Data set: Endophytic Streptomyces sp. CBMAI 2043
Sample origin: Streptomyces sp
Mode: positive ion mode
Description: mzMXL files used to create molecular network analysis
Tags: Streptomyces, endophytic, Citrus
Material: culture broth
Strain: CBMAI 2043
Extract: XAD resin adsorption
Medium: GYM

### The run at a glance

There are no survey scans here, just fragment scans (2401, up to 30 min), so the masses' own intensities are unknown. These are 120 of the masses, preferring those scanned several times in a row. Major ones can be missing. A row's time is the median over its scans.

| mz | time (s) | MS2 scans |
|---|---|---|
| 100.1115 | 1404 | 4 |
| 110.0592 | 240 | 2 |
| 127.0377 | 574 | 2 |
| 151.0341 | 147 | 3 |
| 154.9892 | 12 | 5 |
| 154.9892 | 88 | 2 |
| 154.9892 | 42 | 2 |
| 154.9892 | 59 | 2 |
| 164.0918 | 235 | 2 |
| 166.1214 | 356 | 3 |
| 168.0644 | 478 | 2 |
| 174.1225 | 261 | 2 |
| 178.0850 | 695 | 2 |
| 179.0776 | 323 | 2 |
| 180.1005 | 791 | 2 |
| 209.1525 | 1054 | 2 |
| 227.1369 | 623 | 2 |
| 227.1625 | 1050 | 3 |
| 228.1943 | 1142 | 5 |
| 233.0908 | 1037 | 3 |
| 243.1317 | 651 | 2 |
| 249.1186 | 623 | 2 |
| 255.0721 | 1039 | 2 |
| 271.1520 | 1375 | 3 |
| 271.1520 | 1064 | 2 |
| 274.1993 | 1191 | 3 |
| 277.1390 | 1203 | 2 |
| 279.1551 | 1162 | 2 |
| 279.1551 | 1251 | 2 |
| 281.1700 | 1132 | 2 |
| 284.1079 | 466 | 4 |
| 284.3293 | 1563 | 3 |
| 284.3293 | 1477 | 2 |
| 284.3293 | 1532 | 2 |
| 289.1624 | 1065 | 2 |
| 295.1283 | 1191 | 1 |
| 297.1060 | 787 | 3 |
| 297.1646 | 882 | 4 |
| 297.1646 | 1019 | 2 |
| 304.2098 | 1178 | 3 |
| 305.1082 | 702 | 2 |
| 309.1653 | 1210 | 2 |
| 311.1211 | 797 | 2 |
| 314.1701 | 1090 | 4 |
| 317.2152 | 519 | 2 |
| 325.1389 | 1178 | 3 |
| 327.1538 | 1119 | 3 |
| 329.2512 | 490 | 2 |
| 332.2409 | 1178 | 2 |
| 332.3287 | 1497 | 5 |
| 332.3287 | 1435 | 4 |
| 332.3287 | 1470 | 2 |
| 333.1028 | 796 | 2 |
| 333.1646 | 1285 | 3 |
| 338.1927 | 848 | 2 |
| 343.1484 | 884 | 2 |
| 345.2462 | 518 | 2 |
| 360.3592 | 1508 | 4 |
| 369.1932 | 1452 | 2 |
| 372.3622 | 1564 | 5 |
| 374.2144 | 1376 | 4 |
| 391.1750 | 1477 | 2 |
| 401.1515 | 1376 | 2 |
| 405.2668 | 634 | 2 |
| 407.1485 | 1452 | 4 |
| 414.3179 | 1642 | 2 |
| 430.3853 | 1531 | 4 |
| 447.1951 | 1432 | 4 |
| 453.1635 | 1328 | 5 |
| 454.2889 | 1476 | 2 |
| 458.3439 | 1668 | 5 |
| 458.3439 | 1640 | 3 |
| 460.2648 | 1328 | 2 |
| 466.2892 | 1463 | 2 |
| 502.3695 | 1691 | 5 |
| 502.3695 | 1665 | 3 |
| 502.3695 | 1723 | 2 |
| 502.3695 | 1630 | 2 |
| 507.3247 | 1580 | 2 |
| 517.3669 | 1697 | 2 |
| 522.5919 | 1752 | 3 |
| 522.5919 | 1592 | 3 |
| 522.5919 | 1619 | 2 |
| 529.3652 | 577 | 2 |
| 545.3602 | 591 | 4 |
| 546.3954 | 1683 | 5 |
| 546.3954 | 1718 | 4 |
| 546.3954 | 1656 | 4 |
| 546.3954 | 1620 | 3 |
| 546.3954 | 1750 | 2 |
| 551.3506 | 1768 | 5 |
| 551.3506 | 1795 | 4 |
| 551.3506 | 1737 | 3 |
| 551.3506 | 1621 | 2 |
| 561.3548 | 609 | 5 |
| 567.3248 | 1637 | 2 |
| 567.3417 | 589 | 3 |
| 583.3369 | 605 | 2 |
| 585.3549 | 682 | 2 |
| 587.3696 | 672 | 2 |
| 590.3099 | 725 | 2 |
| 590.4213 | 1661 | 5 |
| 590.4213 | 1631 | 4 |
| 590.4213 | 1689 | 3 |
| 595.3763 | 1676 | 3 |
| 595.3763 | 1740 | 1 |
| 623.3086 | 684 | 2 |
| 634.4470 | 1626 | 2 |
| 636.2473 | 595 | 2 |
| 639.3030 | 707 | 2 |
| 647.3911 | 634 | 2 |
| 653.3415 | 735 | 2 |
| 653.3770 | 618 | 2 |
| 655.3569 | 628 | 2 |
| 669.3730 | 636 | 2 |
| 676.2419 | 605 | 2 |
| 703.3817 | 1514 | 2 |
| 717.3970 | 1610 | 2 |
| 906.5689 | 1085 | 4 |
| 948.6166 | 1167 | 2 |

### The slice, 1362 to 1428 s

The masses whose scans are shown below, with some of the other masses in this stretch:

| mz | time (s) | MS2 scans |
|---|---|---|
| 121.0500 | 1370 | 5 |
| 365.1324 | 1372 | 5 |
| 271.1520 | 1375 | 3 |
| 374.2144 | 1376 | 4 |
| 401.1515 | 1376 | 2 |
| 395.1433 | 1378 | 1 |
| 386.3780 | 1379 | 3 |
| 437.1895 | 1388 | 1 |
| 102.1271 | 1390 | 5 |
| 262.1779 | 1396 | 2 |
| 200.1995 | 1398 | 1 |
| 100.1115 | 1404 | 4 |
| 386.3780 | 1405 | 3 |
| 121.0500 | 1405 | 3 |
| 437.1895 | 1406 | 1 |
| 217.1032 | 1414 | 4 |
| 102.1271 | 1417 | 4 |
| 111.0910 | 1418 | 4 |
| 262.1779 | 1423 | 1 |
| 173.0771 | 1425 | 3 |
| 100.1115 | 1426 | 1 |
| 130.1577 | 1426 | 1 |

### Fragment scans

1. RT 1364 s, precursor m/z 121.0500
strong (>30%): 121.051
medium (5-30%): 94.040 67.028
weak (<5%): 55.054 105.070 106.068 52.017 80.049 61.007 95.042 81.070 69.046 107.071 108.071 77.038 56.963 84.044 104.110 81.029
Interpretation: [M+H]+ of C5H4N4; best candidate, uncertain: Purine, c1ncc2nc[nH]c2n1. (p = 0.68).
Structure candidates for C5H4N4 [M+H]+, most likely first:
  Purine, c1ncc2nc[nH]c2n1 (0.68)
  2,4,7,8-tetrazabicyclo[4.2.1]nona-1(8),2,4,6(9)-tetraene, C1=NC=Nc2cc1[nH]n2 (0.03)
  none of these (0.29)
Annotated peaks:
  121.051 C5H5N4+ precursor
  94.040 C4H4N3+ (loss of HCN)
  67.028 C3H3N2+ (loss of C2H2N2)

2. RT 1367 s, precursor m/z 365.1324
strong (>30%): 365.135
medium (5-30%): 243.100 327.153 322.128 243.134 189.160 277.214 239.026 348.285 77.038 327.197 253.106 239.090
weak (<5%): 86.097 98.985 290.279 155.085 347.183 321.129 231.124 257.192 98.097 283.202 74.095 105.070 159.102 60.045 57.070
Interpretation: Fragments with one fitting formula: 159.102 C8H15O3+, 155.085 C12H11+, 105.070 C8H9+, 86.097 C5H12N+, 60.045 C2H6NO+, 57.070 C4H9+. Possible markers: 86.097 (leucine or isoleucine immonium).

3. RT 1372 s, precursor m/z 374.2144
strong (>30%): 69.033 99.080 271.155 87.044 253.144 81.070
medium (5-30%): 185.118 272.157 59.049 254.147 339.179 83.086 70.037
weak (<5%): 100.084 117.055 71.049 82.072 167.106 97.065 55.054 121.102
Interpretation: Ion C18H32NO7+, likely [M+NH4]+ of C18H28O7; structure open. (p = 0.99). Class: Carboxylic acids and derivatives.
Structure candidates for C18H28O7 [M+NH4]+, most likely first:
  C=C(C)C(=O)OCC(CC)(COC(=O)C(=C)C)COC(=O)C(C)CO (0.09)
  C=C(C)C(=O)OCC(CC)(COC(=O)C(=C)C)COC(=O)C(C)(C)O (in silico) (0.03)
  none of these (0.88)
Annotated peaks:
  339.179 C18H27O6+ (loss of H2O + NH3)
  271.155 C14H23O5+ (loss of C4H9NO2)
  253.144 C14H21O4+ (loss of C4H11NO3)
  185.118 C10H17O3+ (loss of C8H15NO4)
  99.080 C6H11O+
  87.044 C4H7O2+
  83.086 C6H11+
  81.070 C6H9+
  69.033 C4H5O+
  59.049 C3H7O+

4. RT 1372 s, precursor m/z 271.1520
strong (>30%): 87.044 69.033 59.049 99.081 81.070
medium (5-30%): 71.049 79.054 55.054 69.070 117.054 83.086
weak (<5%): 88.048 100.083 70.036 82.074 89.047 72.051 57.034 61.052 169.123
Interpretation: The ion is C14H23O5+. (p = 0.99).
Structure candidates for C14H22O5 [M+H]+, most likely first:
  C=C(C)C(=O)OCC(CC)(CO)COC(=O)C(=C)C (0.11)
  none of these (0.89)
Annotated peaks:
  117.054 C5H9O3+ (loss of C9H14O2)
  99.081 C6H11O+ (loss of C8H12O4)
  87.044 C4H7O2+ (loss of C10H16O3)
  83.086 C6H11+ (loss of C8H12O5)
  81.070 C6H9+ (loss of C8H14O5)
  79.054 C6H7+ (loss of C8H16O5)
  71.049 C4H7O+
  69.070 C5H9+
  69.033 C4H5O+
  59.049 C3H7O+
  55.054 C4H7+

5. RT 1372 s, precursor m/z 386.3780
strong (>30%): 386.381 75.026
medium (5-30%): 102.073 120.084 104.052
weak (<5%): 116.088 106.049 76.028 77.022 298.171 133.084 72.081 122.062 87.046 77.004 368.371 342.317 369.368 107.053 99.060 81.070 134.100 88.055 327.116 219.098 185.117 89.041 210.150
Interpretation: Fragments with one fitting formula: 106.049 C3H8NO3+, 72.081 C4H10N+.

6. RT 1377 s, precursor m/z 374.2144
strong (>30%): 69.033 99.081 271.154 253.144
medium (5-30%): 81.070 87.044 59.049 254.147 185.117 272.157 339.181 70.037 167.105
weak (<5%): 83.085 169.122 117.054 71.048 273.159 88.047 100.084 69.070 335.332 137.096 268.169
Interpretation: Ion C18H32NO7+, likely [M+NH4]+ of C18H28O7; structure open. (p = 0.99).
Structure candidates for C18H28O7 [M+NH4]+, most likely first:
  C=C(C)C(=O)OCC(CC)(COC(=O)C(=C)C)COC(=O)C(C)CO (0.09)
  C=C(C)C(=O)OCC(CC)(COC(=O)C(=C)C)COC(=O)C(C)(C)O (in silico) (0.03)
  none of these (0.88)
Annotated peaks:
  339.181 C18H27O6+ (loss of H2O + NH3)
  271.154 C14H23O5+ (loss of C4H9NO2)
  253.144 C14H21O4+ (loss of C4H11NO3)
  185.117 C10H17O3+ (loss of C8H15NO4)
  169.122 C10H17O2+
  117.054 C5H9O3+
  99.081 C6H11O+
  87.044 C4H7O2+
  83.085 C6H11+
  81.070 C6H9+
  69.033 C4H5O+
  59.049 C3H7O+

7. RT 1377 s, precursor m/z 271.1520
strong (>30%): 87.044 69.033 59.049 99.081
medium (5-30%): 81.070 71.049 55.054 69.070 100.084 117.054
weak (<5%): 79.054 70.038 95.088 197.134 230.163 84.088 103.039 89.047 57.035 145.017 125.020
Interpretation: The ion is C14H23O5+. (p = 0.99).
Structure candidates for C14H22O5 [M+H]+, most likely first:
  C=C(C)C(=O)OCC(CC)(CO)COC(=O)C(=C)C (0.11)
  none of these (0.89)
Annotated peaks:
  117.054 C5H9O3+ (loss of C9H14O2)
  99.081 C6H11O+ (loss of C8H12O4)
  87.044 C4H7O2+ (loss of C10H16O3)
  81.070 C6H9+ (loss of C8H14O5)
  79.054 C6H7+ (loss of C8H16O5)
  71.049 C4H7O+
  69.070 C5H9+
  69.033 C4H5O+
  59.049 C3H7O+
  55.054 C4H7+

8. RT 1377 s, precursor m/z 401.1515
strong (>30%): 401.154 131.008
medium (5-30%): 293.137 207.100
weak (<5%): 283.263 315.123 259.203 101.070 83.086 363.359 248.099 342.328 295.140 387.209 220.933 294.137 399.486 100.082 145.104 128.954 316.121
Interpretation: Comes out with scan 3, and the two masses fit one molecule, C18H28O7, as [M+NH4]+ there and [M+2Na-H]+ here. Going by this scan only: Fragments with one fitting formula: 101.070 C4H9N2O+, 83.086 C6H11+.

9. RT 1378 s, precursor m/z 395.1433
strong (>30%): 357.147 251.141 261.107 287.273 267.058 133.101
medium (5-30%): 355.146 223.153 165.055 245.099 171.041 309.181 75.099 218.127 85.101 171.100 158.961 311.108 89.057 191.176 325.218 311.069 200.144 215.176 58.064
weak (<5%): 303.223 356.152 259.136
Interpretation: Appears at about the same time as scan 3, and together they fit one molecule, C18H28O7, as [M+NH4]+ there and [M+K]+ here. So this ion is probably C18H28KO7+.

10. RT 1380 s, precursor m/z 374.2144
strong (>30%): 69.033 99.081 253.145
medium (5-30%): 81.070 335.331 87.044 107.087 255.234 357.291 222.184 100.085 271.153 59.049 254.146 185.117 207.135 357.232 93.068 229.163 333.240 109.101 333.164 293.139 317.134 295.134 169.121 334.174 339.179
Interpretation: The ion is C18H32NO7+. (p = 0.99). Class: Carboxylic acids and derivatives.
Annotated peaks:
  339.179 C18H27O6+ (loss of H2O + NH3)
  293.139 C16H21O5+
  271.153 C14H23O5+ (loss of C4H9NO2)
  253.145 C17H19NO+•
  222.184 C14H24NO+ (loss of C4H8O6)
  185.117 C10H17O3+ (loss of C8H15NO4)
  109.101 C8H13+
  99.081 C6H11O+
  87.044 C4H7O2+
  81.070 C6H9+
  69.033 C4H5O+
  59.049 C3H7O+

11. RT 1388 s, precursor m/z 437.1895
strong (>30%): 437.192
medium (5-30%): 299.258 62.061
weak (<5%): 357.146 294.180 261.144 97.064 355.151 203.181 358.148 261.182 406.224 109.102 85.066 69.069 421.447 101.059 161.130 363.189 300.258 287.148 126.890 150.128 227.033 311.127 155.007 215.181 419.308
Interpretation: Tentative composition C24H30NaO6+.

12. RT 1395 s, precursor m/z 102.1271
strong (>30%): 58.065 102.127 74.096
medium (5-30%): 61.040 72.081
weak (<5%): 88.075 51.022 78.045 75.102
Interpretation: [M+H]+ of C6H15N; best candidate, uncertain: Triethylamine, CCN(CC)CC. (p = 0.62). Class: Organonitrogen compounds.
Structure candidates for C6H15N [M+H]+, most likely first:
  Triethylamine, CCN(CC)CC (0.62)
  none of these (0.38)
Annotated peaks:
  102.127 C6H16N+ precursor
  74.096 C4H12N+ (loss of C2H4)
  72.081 C4H10N+ (loss of C2H6)
  58.065 C3H8N+ (loss of C3H8)

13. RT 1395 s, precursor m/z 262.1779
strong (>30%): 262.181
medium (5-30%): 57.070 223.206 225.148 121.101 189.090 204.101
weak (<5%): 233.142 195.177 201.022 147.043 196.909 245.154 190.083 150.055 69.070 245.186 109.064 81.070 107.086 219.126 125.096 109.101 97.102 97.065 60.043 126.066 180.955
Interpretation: The ion is C16H24NO2+. (p = 0.98).
Annotated peaks:
  262.181 C16H24NO2+ precursor
  245.154 C16H21O2+ (loss of NH3)
  233.142 C14H19NO2+•
  219.126 C13H17NO2+•
  204.101 C12H14NO2+ (loss of C4H10)
  189.090 C12H13O2+ (loss of C4H11N)
  150.055 C8H8NO2+ (loss of C8H16)
  125.096 C8H13O+ (loss of C8H11NO)
  121.101 C9H13+ (loss of C7H11NO2)
  109.101 C8H13+ (loss of C8H11NO2)
  109.064 C7H9O+ (loss of C9H15NO)
  107.086 C8H11+ (loss of C8H13NO2)
  97.102 C7H13+ (loss of C9H11NO2)
  97.065 C6H9O+ (loss of C10H15NO)
  81.070 C6H9+ (loss of C10H15NO2)
  69.070 C5H9+ (loss of C11H15NO2)
  57.070 C4H9+

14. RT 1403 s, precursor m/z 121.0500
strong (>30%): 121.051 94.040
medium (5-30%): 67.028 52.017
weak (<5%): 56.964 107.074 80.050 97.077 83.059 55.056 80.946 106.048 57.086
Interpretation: [M+H]+ of C5H4N4; best candidate, uncertain: Purine, c1ncc2nc[nH]c2n1. A better scan would help confirm this. (p = 0.52).
Structure candidates for C5H4N4 [M+H]+, most likely first:
  Purine, c1ncc2nc[nH]c2n1 (0.52)
  2,4,7,8-tetrazabicyclo[4.2.1]nona-1(8),2,4,6(9)-tetraene, C1=NC=Nc2cc1[nH]n2 (0.10)
  2-(1H-azirin-2-yl)-1,3,5-triazine, C1=C(c2ncncn2)N1 (0.03)
  none of these (0.35)
Annotated peaks:
  121.051 C5H5N4+ precursor
  94.040 C4H4N3+ (loss of HCN)
  52.017 C3H2N+ (loss of C2H3N3)

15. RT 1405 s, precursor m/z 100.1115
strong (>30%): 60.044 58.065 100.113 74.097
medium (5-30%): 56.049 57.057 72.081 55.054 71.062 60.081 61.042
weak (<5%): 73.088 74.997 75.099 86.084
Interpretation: Ion C6H14N+, likely [M+H]+ of C6H13N; structure open. (p = 0.77).
Annotated peaks:
  100.113 C6H14N+ precursor
  74.097 C4H12N+ (loss of C2H2)
  72.081 C4H10N+ (loss of C2H4)
  60.081 C3H10N+ (loss of C3H4)
  58.065 C3H8N+ (loss of C3H6)
  56.049 C3H6N+ (loss of C3H8)
  55.054 C4H7+ (loss of C2H7N)

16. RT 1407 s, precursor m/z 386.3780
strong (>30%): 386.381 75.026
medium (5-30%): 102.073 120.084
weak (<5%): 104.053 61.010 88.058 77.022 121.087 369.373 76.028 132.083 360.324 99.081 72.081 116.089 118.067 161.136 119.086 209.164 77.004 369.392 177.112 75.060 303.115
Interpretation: Formula candidates: C24H52NS+, score 0.08.

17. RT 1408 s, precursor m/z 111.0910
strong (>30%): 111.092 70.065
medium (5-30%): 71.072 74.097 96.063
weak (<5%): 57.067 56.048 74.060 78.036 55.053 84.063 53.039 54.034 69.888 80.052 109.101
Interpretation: The ion is C6H11N2+. A better scan would help confirm this. (p = 0.98).
Annotated peaks:
  111.092 C6H11N2+ precursor
  70.065 C4H8N+ (loss of C2H3N)
  55.053 C4H7+ (loss of C2H4N2)
  54.034 C3H4N+ (loss of C3H7N)
  53.039 C4H5+ (loss of C2H6N2)

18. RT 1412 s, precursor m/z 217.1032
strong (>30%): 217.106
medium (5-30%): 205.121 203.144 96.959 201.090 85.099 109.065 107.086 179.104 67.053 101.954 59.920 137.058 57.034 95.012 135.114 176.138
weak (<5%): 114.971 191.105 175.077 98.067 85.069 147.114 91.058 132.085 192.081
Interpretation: Fragments with one fitting formula: 107.086 C8H11+.

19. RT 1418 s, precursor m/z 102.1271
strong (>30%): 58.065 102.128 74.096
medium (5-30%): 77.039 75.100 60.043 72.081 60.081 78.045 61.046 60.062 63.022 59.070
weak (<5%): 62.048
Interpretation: Tentative composition C6H16N+. The call may need more than this one scan. (p = 0.72).
Structure candidates for C6H15N [M+H]+, most likely first:
  Triethylamine, CCN(CC)CC (0.39)
  none of these (0.61)
Annotated peaks:
  102.128 C6H16N+ precursor
  74.096 C4H12N+ (loss of C2H4)
  72.081 C4H10N+ (loss of C2H6)
  60.081 C3H10N+ (loss of C3H6)
  58.065 C3H8N+ (loss of C3H8)

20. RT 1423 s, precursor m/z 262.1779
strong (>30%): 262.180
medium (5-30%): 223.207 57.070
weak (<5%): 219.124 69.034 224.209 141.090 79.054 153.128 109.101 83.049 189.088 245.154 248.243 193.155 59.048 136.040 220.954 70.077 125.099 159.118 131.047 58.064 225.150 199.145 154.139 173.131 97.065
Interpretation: Tentative composition C16H24NO2+.

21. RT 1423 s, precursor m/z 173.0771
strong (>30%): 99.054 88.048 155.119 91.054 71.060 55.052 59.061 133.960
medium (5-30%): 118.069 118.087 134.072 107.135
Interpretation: Fragments with one fitting formula: 59.061 C2H7N2+.

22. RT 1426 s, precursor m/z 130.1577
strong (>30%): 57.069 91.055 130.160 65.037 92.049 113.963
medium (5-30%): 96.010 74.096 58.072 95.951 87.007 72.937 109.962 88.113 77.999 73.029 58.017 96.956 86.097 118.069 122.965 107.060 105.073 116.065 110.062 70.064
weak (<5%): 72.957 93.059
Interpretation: Tentative composition C8H20N+. A better scan would help confirm this. Much of the strong signal is not assigned to this ion.

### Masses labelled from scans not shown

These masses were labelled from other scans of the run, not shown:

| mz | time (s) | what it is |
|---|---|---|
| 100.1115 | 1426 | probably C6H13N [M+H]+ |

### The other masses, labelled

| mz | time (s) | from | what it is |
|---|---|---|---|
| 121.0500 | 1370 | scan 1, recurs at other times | tentatively Purine, C5H4N4 [M+H]+ (perhaps background, or a peak's tail) |
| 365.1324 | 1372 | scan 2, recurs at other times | unknown (perhaps background, or a peak's tail) |
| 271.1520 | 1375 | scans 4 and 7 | C14H23O5+ |
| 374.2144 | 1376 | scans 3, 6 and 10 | probably C18H28O7 [M+NH4]+ |
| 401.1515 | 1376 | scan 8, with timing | probably [M+2Na-H]+ of the molecule that gives 374.2144 (C18H28O7) |
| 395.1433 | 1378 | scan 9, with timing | probably [M+K]+ of the molecule that gives 374.2144 (C18H28O7) |
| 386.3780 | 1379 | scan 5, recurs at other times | unknown (perhaps background, or a peak's tail) |
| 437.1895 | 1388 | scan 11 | tentatively C24H30NaO6+ |
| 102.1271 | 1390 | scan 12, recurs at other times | tentatively Triethylamine, C6H15N [M+H]+, usually a lab contaminant (perhaps background, or a peak's tail) |
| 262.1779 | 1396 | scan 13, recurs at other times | C16H24NO2+ (perhaps background, or a peak's tail) |
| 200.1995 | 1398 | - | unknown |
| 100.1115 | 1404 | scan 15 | probably C6H13N [M+H]+ |
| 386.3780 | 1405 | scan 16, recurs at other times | unknown (perhaps background, or a peak's tail) |
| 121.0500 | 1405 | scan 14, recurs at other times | tentatively Purine, C5H4N4 [M+H]+ (perhaps background, or a peak's tail) |
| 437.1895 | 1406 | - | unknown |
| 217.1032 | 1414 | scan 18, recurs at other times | unknown (perhaps background, or a peak's tail) |
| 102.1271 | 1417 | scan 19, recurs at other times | tentatively C6H16N+ (perhaps background, or a peak's tail) |
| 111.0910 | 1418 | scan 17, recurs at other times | probably C6H11N2+ (perhaps background, or a peak's tail) |
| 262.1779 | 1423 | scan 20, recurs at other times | tentatively C16H24NO2+ (perhaps background, or a peak's tail) |
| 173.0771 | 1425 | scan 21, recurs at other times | unknown (perhaps background, or a peak's tail) |
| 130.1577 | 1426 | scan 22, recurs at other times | tentatively C8H20N+ (the spectrum may be mixed) (perhaps background, or a peak's tail) |

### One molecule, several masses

- At 1376 s, 3 masses probably come from one molecule, C18H28O7: 374.2144 [M+NH4]+, 395.1433 [M+K]+ and 401.1515 [M+2Na-H]+.